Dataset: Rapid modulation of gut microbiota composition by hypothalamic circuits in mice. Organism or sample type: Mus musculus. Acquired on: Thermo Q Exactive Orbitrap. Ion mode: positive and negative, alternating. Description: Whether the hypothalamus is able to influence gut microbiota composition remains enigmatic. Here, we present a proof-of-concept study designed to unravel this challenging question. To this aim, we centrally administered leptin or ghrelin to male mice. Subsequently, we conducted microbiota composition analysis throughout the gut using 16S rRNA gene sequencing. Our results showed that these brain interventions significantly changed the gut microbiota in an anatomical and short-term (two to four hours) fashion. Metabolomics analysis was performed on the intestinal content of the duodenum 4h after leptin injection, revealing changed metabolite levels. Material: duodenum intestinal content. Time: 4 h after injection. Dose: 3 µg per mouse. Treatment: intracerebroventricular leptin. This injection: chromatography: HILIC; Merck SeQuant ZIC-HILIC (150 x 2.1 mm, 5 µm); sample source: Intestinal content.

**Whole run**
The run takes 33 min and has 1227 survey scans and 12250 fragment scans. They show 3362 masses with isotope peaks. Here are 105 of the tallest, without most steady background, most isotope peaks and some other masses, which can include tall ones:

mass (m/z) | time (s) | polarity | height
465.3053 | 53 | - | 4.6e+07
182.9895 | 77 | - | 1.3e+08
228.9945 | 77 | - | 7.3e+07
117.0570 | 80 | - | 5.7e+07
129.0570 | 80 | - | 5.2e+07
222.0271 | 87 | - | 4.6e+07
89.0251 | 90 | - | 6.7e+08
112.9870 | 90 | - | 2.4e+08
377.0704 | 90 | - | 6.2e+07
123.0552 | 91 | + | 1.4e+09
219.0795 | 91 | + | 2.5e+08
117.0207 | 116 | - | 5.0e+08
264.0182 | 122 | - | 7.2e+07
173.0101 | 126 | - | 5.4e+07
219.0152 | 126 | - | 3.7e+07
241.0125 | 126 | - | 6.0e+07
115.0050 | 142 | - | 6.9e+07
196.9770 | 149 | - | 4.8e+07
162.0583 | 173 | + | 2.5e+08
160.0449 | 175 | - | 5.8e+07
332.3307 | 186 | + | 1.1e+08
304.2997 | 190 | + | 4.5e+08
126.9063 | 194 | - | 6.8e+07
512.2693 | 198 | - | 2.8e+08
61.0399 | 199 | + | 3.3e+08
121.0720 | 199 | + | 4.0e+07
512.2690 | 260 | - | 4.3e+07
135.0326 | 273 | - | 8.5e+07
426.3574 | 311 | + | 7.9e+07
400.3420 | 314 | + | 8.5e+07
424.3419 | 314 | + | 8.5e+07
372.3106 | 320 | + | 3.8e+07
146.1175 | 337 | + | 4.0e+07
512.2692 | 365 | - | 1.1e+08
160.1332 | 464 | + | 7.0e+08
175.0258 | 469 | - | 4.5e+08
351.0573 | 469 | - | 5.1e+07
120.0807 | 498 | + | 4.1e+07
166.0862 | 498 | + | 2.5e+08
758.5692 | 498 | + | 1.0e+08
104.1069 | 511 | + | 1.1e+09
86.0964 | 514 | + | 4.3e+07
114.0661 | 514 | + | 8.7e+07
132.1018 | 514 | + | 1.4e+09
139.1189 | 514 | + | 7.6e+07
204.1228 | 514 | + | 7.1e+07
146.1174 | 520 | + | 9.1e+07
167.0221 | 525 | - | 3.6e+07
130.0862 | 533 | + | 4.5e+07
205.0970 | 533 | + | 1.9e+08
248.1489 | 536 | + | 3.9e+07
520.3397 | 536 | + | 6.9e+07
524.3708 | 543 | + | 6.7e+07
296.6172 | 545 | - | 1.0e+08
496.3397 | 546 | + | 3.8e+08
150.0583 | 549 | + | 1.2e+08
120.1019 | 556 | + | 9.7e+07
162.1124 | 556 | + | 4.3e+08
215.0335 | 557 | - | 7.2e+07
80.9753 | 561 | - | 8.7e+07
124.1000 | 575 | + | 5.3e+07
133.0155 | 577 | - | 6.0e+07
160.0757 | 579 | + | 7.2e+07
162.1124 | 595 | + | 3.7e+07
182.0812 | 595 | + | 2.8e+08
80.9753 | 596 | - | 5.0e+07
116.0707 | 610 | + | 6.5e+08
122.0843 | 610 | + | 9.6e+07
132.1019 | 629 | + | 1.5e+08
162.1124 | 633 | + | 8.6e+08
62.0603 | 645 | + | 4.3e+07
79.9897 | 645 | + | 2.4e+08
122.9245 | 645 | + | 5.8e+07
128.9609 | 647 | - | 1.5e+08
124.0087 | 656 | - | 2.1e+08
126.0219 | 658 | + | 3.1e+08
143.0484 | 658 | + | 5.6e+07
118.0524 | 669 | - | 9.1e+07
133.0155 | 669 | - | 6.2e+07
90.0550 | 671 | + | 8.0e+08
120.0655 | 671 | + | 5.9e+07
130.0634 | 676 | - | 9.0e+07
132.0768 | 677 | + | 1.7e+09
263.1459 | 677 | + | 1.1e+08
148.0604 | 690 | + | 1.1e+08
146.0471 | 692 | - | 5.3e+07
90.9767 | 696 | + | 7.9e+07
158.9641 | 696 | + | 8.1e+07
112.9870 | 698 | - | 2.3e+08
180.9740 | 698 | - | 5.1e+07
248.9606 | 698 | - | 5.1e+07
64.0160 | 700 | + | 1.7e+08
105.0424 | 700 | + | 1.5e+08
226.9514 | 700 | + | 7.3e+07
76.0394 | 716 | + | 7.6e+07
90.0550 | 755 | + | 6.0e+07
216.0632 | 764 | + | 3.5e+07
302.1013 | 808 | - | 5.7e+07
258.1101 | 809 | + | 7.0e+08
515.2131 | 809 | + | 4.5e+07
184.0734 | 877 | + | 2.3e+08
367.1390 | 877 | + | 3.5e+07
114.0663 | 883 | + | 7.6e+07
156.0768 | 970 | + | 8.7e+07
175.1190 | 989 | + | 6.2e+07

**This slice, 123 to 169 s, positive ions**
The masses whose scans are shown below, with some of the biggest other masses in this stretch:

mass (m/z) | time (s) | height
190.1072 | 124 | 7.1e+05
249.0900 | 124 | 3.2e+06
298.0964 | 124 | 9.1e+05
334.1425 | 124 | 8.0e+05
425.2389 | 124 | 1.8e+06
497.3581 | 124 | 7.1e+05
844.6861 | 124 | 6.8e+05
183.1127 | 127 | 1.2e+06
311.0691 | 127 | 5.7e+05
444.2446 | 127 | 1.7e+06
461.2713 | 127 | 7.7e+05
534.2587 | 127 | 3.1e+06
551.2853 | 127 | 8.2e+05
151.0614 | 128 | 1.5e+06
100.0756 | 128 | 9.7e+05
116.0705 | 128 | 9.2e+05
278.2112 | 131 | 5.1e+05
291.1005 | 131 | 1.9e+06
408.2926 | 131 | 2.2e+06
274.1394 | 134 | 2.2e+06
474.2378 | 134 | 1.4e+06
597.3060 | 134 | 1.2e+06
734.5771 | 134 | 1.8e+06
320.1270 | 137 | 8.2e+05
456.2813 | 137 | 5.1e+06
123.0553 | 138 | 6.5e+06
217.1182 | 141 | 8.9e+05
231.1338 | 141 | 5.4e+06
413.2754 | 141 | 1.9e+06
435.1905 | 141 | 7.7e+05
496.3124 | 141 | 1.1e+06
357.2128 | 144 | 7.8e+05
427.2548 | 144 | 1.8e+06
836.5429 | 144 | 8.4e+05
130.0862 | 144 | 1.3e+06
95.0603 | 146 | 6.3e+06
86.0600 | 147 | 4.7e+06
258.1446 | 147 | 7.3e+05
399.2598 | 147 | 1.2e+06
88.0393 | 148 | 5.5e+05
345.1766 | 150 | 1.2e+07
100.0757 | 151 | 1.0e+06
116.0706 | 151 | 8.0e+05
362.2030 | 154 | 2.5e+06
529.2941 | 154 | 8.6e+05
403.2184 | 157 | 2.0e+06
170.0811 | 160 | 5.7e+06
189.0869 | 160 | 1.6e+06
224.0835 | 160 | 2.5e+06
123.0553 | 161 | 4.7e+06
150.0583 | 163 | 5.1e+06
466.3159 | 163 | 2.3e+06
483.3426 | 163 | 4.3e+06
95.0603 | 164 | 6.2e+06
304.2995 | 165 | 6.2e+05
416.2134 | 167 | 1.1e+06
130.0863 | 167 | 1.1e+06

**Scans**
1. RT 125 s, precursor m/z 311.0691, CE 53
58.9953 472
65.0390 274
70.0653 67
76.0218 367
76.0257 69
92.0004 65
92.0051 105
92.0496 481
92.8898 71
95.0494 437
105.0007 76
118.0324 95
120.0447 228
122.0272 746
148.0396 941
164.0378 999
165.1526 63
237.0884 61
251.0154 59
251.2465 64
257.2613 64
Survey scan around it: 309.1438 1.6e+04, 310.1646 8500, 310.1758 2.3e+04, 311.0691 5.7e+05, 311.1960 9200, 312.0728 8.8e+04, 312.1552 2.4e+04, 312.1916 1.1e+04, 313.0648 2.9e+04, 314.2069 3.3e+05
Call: Ion C13H15N2O5S+, likely [M+H]+ of C13H14N2O5S; structure open. Likely class: Carboxylic acids and derivatives.
Peak assignments: 58.9953: C2H3S+ | 65.0390: C5H5+ | 70.0653: C4H8N+ | 76.0218: C2H6NS+ | 92.0496: C6H6N+ | 95.0494: C6H7O+ | 105.0007: C3H5O2S+ | 118.0324: C4H8NOS+ | 120.0447: C7H6NO+ | 122.0272: C3H8NO2S+ | 148.0396: C8H6NO2+ | 164.0378: C5H10NO3S+

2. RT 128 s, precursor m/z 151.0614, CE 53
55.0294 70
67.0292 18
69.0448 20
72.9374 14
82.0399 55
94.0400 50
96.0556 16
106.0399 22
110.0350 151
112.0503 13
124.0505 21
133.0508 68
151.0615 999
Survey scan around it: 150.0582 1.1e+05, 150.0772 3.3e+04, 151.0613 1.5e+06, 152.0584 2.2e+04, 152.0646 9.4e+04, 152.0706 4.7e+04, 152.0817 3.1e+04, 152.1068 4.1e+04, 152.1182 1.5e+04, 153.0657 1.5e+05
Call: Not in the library, but it fragments like Hypoxanthine (O=c1[nH]cnc2[nH]cnc12) offset by +14.0157 = +CH2. Likely C6H6N4O, observed as [M+H]+. Likely change: one more CH2 (methylated form or homolog). The formula is firmer than the structure.
Peak assignments: 55.0294: C2H3N2+ (loss of C4H4N2O) | 67.0292: C3H3N2+ (loss of C3H4N2O) | 69.0448: C3H5N2+ (loss of C3H2N2O) | 82.0399: C3H4N3+ (loss of C3H3NO) | 94.0400: C4H4N3+ (loss of C2H3NO) | 96.0556: C4H6N3+ (loss of C2HNO) | 106.0399: C5H4N3+ (loss of CH3NO) | 110.0350: C4H4N3O+ (loss of C2H3N) | 124.0505: C5H6N3O+ (loss of HCN) | 133.0508: C6H5N4+ (loss of H2O) | 151.0615: precursor

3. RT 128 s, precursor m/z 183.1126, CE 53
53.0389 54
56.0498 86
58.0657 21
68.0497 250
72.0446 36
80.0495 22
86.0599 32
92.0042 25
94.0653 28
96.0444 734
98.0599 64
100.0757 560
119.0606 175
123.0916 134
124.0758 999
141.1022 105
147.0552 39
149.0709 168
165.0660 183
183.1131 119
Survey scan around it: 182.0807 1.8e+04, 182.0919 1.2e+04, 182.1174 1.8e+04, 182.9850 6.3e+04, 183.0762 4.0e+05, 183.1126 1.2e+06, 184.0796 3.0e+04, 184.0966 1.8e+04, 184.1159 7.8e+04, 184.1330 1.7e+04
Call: Ion C9H15N2O2+, likely [M+H]+ of C9H14N2O2; structure open.
Peak assignments: 53.0389: C4H5+ | 56.0498: C3H6N+ | 68.0497: C4H6N+ | 96.0444: C5H6NO+ (loss of C4H9NO) | 98.0599: C5H8NO+ (loss of C4H7NO) | 100.0757: C5H10NO+ (loss of C4H5NO) | 119.0606: C7H7N2+ | 123.0916: C7H11N2+ (loss of C2H4O2) | 124.0758: C7H10NO+ (loss of C2H5NO) | 141.1022: C7H13N2O+ (loss of C2H2O) | 149.0709: C8H9N2O+ | 183.1131: precursor
Ranked candidates for C9H14N2O2 [M+H]+: CC(=O)NCCCN1CC=CC1=O (in silico) (14%) | other (86%)

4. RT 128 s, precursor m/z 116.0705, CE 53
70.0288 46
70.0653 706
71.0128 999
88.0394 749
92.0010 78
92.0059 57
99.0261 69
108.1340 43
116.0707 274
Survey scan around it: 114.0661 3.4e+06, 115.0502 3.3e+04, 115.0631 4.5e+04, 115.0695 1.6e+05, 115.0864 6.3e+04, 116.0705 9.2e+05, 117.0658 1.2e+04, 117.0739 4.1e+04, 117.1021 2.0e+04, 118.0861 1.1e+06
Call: Ion C5H10NO2+, likely [M+H]+ of C5H9NO2; structure open.
Peak assignments: 70.0288: C3H4NO+ (loss of C2H6O) | 70.0653: C4H8N+ (loss of CH2O2) | 71.0128: C3H3O2+ (loss of C2H7N) | 88.0394: C3H6NO2+ (loss of C2H4) | 116.0707: precursor

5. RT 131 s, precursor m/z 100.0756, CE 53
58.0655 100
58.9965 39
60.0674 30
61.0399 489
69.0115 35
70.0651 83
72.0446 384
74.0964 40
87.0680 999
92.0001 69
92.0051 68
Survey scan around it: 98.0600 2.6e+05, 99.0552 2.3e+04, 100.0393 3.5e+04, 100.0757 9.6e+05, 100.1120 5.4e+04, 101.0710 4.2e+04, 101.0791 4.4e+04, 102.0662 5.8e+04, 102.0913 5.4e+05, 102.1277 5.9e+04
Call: Composition C5H10NO+; not identified further.
Peak assignments: 58.0655: C3H8N+ (loss of C2H2O) | 70.0651: C4H8N+ (loss of CH2O) | 72.0446: C3H6NO+ (loss of C2H4)

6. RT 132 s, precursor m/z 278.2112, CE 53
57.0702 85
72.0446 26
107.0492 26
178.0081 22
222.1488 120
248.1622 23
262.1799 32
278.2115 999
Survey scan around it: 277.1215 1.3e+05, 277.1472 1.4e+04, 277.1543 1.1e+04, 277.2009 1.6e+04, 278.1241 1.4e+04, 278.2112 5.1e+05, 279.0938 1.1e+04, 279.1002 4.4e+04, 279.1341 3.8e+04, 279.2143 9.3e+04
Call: Ion C17H28NO2+, likely [M+H]+ of C17H27NO2; structure open.
Peak assignments: 57.0702: C4H9+ | 72.0446: C3H6NO+ | 107.0492: C7H7O+ | 222.1488: C13H20NO2+ (loss of C4H8) | 262.1799: C16H24NO2+ (loss of CH4) | 278.2115: precursor

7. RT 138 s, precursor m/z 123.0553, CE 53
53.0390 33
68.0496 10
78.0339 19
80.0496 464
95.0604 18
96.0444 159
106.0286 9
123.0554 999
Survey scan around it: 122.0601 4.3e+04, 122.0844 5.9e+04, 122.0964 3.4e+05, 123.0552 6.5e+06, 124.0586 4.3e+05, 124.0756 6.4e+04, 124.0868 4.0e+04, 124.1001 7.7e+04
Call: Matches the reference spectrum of Nicotinamide. Formula C6H6N2O, ion [M+H]+, structure NC(=O)c1cccnc1.
Peak assignments: 53.0390: C4H5+ (loss of C2H2N2O) | 68.0496: C4H6N+ (loss of C2HNO) | 78.0339: C5H4N+ (loss of CH3NO) | 80.0496: C5H6N+ (loss of HNCO) | 96.0444: C5H6NO+ (loss of HCN) | 106.0286: C6H4NO+ (loss of NH3) | 123.0554: precursor

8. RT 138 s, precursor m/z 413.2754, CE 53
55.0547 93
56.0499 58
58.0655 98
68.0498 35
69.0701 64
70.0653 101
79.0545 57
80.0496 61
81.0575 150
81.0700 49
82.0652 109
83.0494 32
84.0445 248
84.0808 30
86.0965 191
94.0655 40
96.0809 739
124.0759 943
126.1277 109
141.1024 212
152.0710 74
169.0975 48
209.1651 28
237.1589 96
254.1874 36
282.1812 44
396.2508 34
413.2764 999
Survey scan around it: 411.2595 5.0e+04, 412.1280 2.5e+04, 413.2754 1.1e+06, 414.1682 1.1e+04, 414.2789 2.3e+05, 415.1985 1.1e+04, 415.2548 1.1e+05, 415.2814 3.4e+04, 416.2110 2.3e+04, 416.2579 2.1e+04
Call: C20H37N4O5+ fits the precursor's mass; [M+H]+ of C20H36N4O5. Structure not assigned.
Peak assignments: 55.0547: C4H7+ | 56.0499: C3H6N+ | 58.0655: C3H8N+ | 69.0701: C5H9+ | 70.0653: C4H8N+ | 79.0545: C6H7+ | 80.0496: C5H6N+ | 81.0700: C6H9+ | 82.0652: C5H8N+ | 84.0445: C4H6NO+ | 86.0965: C5H12N+ | 94.0655: C6H8N+ | 96.0809: C6H10N+ | 124.0759: C7H10NO+ | 126.1277: C8H16N+ | 141.1024: C7H13N2O+ | 152.0710: C8H10NO2+ | 169.0975: C8H13N2O2+ | 282.1812: C14H24N3O3+ | 413.2764: precursor

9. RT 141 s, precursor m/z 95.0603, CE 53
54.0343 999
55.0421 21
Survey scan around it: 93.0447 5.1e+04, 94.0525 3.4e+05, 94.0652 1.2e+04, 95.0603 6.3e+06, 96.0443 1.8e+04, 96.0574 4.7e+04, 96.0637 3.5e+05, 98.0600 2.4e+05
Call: Composition C5H7N2+; not identified further.
Peak assignments: 54.0343: C3H4N+ (loss of C2H3N)

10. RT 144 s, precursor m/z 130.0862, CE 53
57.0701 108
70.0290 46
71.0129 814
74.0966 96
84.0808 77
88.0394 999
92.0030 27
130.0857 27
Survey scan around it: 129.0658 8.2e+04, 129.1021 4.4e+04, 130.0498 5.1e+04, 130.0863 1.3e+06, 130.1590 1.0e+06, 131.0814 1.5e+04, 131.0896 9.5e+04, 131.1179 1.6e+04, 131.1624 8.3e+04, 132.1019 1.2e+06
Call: Composition C6H12NO2+; not identified further.
Peak assignments: 57.0701: C4H9+ (loss of C2H3NO2) | 70.0290: C3H4NO+ (loss of C3H8O) | 71.0129: C3H3O2+ (loss of C3H9N) | 74.0966: C4H12N+ (loss of C2O2) | 84.0808: C5H10N+ (loss of CH2O2) | 88.0394: C3H6NO2+ (loss of C3H6) | 130.0857: precursor

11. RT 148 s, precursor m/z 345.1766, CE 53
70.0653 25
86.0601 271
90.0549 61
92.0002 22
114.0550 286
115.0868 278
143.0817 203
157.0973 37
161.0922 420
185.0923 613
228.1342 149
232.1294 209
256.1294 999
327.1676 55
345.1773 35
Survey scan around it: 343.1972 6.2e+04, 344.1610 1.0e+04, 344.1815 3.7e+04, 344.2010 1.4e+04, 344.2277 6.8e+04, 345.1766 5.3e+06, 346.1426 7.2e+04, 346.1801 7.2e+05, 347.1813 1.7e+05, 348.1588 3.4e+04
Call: Composition C14H25N4O6+; not identified further. Likely class: Polypeptides.
Peak assignments: 86.0601: C4H8NO+ | 90.0549: C3H8NO2+ | 114.0550: C5H8NO2+ | 115.0868: C5H11N2O+ | 143.0817: C6H11N2O2+ | 161.0922: C6H13N2O3+ | 185.0923: C8H13N2O3+ | 228.1342: C10H18N3O3+ | 232.1294: C9H18N3O4+ | 256.1294: C11H18N3O4+ (loss of C3H7NO2) | 327.1676: C14H23N4O5+ (loss of H2O) | 345.1773: precursor

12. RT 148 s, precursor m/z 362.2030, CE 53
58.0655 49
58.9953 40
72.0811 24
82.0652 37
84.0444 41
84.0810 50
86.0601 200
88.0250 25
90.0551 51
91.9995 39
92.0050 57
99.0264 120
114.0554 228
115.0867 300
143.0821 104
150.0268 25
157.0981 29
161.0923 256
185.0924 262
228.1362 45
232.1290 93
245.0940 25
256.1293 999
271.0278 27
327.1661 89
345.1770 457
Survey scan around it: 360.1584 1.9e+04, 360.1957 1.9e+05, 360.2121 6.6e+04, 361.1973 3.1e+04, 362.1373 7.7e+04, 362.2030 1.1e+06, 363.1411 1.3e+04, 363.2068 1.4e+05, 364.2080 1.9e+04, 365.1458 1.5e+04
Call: [M+NH4]+ of C14H24N4O6; a weak lead is CC(=O)NC(C)C(=O)NC(C)C(=O)NC(C)C(=O)NC(C)C(=O)O or something close to it. Likely class: Polypeptides.
Peak assignments: 58.0655: C3H8N+ | 84.0444: C4H6NO+ | 84.0810: C5H10N+ | 86.0601: C4H8NO+ | 90.0551: C3H8NO2+ | 114.0554: C5H8NO2+ | 115.0867: C5H11N2O+ | 143.0821: C6H11N2O2+ | 161.0923: C6H13N2O3+ | 185.0924: C8H13N2O3+ | 232.1290: C9H18N3O4+ | 256.1293: C11H18N3O4+ | 327.1661: C14H23N4O5+ (loss of H2O + NH3) | 345.1770: C14H25N4O6+ (loss of NH3)

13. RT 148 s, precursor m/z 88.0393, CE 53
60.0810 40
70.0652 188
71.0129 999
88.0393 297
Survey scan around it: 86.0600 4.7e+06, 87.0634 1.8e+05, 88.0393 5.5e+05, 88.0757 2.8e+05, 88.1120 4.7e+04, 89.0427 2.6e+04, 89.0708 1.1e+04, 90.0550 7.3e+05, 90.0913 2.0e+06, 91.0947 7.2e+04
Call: Composition C3H6NO2+; not identified further.
Peak assignments: 71.0129: C3H3O2+ (loss of NH3) | 88.0393: precursor

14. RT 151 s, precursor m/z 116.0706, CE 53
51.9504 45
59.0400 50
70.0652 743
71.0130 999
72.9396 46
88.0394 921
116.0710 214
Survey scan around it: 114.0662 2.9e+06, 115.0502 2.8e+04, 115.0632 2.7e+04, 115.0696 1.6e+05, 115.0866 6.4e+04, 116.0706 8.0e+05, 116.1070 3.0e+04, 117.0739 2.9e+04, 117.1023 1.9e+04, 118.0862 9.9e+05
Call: Ion C5H10NO2+, likely [M+H]+ of C5H9NO2; structure open.
Peak assignments: 70.0652: C4H8N+ (loss of CH2O2) | 71.0130: C3H3O2+ (loss of C2H7N) | 88.0394: C3H6NO2+ (loss of C2H4) | 116.0710: precursor

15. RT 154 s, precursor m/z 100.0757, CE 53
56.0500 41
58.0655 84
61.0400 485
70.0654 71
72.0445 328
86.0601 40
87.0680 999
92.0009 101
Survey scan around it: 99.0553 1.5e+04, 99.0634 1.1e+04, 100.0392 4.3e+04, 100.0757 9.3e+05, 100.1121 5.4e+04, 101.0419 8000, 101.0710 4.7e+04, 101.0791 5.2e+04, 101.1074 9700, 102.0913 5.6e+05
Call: Composition C5H10NO+; not identified further.
Peak assignments: 56.0500: C3H6N+ (loss of C2H4O) | 58.0655: C3H8N+ (loss of C2H2O) | 70.0654: C4H8N+ (loss of CH2O) | 72.0445: C3H6NO+ (loss of C2H4) | 86.0601: C4H8NO+ (loss of CH2)

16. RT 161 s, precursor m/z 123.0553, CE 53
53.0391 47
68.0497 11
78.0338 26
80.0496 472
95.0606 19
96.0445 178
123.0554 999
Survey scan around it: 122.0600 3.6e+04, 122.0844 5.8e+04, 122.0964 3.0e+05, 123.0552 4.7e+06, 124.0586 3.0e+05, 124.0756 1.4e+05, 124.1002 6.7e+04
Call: C6H6N2O, seen as [M+H]+. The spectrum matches Nicotinamide, NC(=O)c1cccnc1 (MSI level 2). Class: Organoheterocyclic compounds / Pyridines and derivatives.
Peak assignments: 53.0391: C4H5+ (loss of C2H2N2O) | 68.0497: C4H6N+ (loss of C2HNO) | 78.0338: C5H4N+ (loss of CH3NO) | 80.0496: C5H6N+ (loss of HNCO) | 96.0445: C5H6NO+ (loss of HCN) | 123.0554: precursor

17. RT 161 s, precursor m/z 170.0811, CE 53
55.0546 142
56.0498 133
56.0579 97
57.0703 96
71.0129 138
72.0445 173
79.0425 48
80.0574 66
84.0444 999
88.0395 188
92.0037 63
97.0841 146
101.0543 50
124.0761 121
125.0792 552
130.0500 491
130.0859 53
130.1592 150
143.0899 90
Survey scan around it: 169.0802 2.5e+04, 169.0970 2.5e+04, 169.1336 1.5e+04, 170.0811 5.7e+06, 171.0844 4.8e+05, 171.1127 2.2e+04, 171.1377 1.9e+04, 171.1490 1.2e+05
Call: Composition C8H12NO3+; not identified further.
Peak assignments: 55.0546: C4H7+ | 56.0498: C3H6N+ | 57.0703: C4H9+ | 71.0129: C3H3O2+ (loss of C5H9NO) | 72.0445: C3H6NO+ (loss of C5H6O2) | 84.0444: C4H6NO+ (loss of C4H6O2) | 88.0395: C3H6NO2+ (loss of C5H6O) | 124.0761: C7H10NO+ (loss of CH2O2) | 130.0500: C5H8NO3+ (loss of C3H4)

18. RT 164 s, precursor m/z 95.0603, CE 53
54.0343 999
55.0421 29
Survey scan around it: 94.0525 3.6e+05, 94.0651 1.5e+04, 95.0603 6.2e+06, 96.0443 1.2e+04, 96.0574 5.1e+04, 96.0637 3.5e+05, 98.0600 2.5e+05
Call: Composition C5H7N2+; not identified further.
Peak assignments: 54.0343: C3H4N+ (loss of C2H3N)

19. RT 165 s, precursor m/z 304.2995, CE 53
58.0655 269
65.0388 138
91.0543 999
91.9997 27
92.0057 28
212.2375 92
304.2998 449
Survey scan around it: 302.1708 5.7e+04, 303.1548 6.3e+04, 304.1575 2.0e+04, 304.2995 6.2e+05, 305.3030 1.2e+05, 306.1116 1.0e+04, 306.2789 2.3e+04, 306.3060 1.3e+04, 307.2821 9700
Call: Composition C21H38N+; not identified further. Likely class: Benzene and substituted derivatives.
Peak assignments: 58.0655: C3H8N+ | 65.0388: C5H5+ | 91.0543: C7H7+ | 212.2375: C14H30N+ (loss of C7H8) | 304.2998: precursor

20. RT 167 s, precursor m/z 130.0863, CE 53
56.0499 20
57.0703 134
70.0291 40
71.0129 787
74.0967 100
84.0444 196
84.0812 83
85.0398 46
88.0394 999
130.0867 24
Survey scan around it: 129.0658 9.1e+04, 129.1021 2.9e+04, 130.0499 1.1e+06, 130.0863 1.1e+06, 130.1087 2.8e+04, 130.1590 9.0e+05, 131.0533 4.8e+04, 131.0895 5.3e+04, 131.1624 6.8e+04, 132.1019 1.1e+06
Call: Ion C6H12NO2+, likely [M+H]+ of C6H11NO2; structure open.
Peak assignments: 57.0703: C4H9+ (loss of C2H3NO2) | 70.0291: C3H4NO+ (loss of C3H8O) | 71.0129: C3H3O2+ (loss of C3H9N) | 74.0967: C4H12N+ (loss of C2O2) | 84.0444: C4H6NO+ (loss of C2H6O) | 84.0812: C5H10N+ (loss of CH2O2) | 88.0394: C3H6NO2+ (loss of C3H6) | 130.0867: precursor
Ranked candidates for C6H11NO2 [M+H]+: CC(C)NC(=O)C=CO (in silico) (9%) | 3-propoxyprop-2-enamide, CCCOC=CC(N)=O (3%) | 3-hydroxy-N-propylprop-2-enamide, CCCNC(=O)C=CO (3%) | other (85%)

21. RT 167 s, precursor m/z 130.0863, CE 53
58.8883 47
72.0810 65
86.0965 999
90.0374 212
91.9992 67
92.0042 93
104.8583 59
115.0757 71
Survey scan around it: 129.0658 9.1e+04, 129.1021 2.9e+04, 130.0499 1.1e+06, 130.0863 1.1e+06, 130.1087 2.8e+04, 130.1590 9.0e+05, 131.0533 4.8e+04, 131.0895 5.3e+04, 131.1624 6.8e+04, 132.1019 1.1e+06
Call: Composition C6H12NO2+; not identified further.
Peak assignments: 72.0810: C4H10N+ (loss of C2H2O2) | 86.0965: C5H12N+ (loss of CO2)

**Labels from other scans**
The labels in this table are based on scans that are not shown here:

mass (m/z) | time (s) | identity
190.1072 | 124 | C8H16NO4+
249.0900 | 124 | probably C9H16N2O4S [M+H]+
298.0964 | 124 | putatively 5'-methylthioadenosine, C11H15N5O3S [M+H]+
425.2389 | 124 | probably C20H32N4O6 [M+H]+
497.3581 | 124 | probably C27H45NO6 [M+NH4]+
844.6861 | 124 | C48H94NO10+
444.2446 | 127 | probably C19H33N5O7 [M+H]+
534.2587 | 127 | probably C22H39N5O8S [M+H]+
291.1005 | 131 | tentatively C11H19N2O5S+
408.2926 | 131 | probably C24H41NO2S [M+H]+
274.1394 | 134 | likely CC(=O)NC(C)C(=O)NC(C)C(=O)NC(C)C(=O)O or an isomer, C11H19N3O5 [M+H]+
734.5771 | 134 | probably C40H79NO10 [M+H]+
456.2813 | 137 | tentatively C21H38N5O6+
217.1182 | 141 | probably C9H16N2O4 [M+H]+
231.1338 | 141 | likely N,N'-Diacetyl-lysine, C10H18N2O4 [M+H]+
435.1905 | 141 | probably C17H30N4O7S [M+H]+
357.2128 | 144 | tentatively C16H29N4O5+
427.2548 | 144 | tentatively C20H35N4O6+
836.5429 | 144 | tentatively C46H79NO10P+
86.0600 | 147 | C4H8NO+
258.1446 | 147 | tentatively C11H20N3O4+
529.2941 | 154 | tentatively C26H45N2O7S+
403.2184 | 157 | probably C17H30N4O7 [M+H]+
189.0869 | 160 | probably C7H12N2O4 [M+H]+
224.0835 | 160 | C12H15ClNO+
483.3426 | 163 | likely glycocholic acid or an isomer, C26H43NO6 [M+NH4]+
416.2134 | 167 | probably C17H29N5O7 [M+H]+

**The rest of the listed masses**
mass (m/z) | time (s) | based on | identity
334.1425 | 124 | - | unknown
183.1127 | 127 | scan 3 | probably C9H14N2O2 [M+H]+
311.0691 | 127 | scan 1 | probably C13H14N2O5S [M+H]+
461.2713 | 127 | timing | probably [M+NH4]+ of the molecule that gives 444.2446 (C19H33N5O7)
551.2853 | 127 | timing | probably [M+NH4]+ of the molecule that gives 534.2587 (C22H39N5O8S)
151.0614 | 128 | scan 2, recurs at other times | probably C6H6N4O [M+H]+ (perhaps background, or a peak's tail)
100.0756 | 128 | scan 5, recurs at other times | C5H10NO+ (perhaps background, or a peak's tail)
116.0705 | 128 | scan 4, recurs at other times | probably C5H9NO2 [M+H]+ (perhaps background, or a peak's tail)
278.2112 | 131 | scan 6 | probably C17H27NO2 [M+H]+
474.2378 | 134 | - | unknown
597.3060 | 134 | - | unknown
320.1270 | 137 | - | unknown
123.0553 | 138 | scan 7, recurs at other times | putatively Nicotinamide, C6H6N2O [M+H]+ (perhaps background, or a peak's tail)
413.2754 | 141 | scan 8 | probably C20H36N4O5 [M+H]+
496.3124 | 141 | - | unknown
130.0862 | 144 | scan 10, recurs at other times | C6H12NO2+ (perhaps background, or a peak's tail)
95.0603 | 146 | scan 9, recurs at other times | C5H7N2+ (perhaps background, or a peak's tail)
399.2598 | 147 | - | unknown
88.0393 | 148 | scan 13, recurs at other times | C3H6NO2+ (perhaps background, or a peak's tail)
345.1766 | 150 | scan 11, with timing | probably [M+H]+ of the molecule that gives 362.2030 (C14H24N4O6)
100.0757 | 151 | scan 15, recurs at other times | C5H10NO+ (perhaps background, or a peak's tail)
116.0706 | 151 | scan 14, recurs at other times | probably C5H9NO2 [M+H]+ (perhaps background, or a peak's tail)
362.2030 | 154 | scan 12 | tentatively CC(=O)NC(C)C(=O)NC(C)C(=O)NC(C)C(=O)NC(C)C(=O)O or an isomer, C14H24N4O6 [M+NH4]+
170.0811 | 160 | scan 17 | C8H12NO3+
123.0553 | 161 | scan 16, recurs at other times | putatively Nicotinamide, C6H6N2O [M+H]+ (perhaps background, or a peak's tail)
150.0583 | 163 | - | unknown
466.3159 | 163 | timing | probably [M+H]+ of the molecule that gives 483.3426 (likely glycocholic acid or an isomer)
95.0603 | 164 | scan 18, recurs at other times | C5H7N2+ (perhaps background, or a peak's tail)
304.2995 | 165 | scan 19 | C21H38N+
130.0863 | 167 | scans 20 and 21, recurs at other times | probably C6H11NO2 [M+H]+ (perhaps background, or a peak's tail)

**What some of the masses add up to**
- At 127 s, 2 masses probably come from one molecule, C22H39N5O8S: 534.2587 [M+H]+ and 551.2853 [M+NH4]+.
- At 127 s, 2 masses probably come from one molecule, C19H33N5O7: 444.2446 [M+H]+ and 461.2713 [M+NH4]+.
- At 154 s, 2 masses probably come from one molecule, tentatively CC(=O)NC(C)C(=O)NC(C)C(=O)NC(C)C(=O)NC(C)C(=O)O or an isomer (C14H24N4O6): 362.2030 [M+NH4]+ and 345.1766 [M+H]+.
- At 163 s, 2 masses probably come from one molecule, likely glycocholic acid or an isomer (C26H43NO6): 483.3426 [M+NH4]+ and 466.3159 [M+H]+.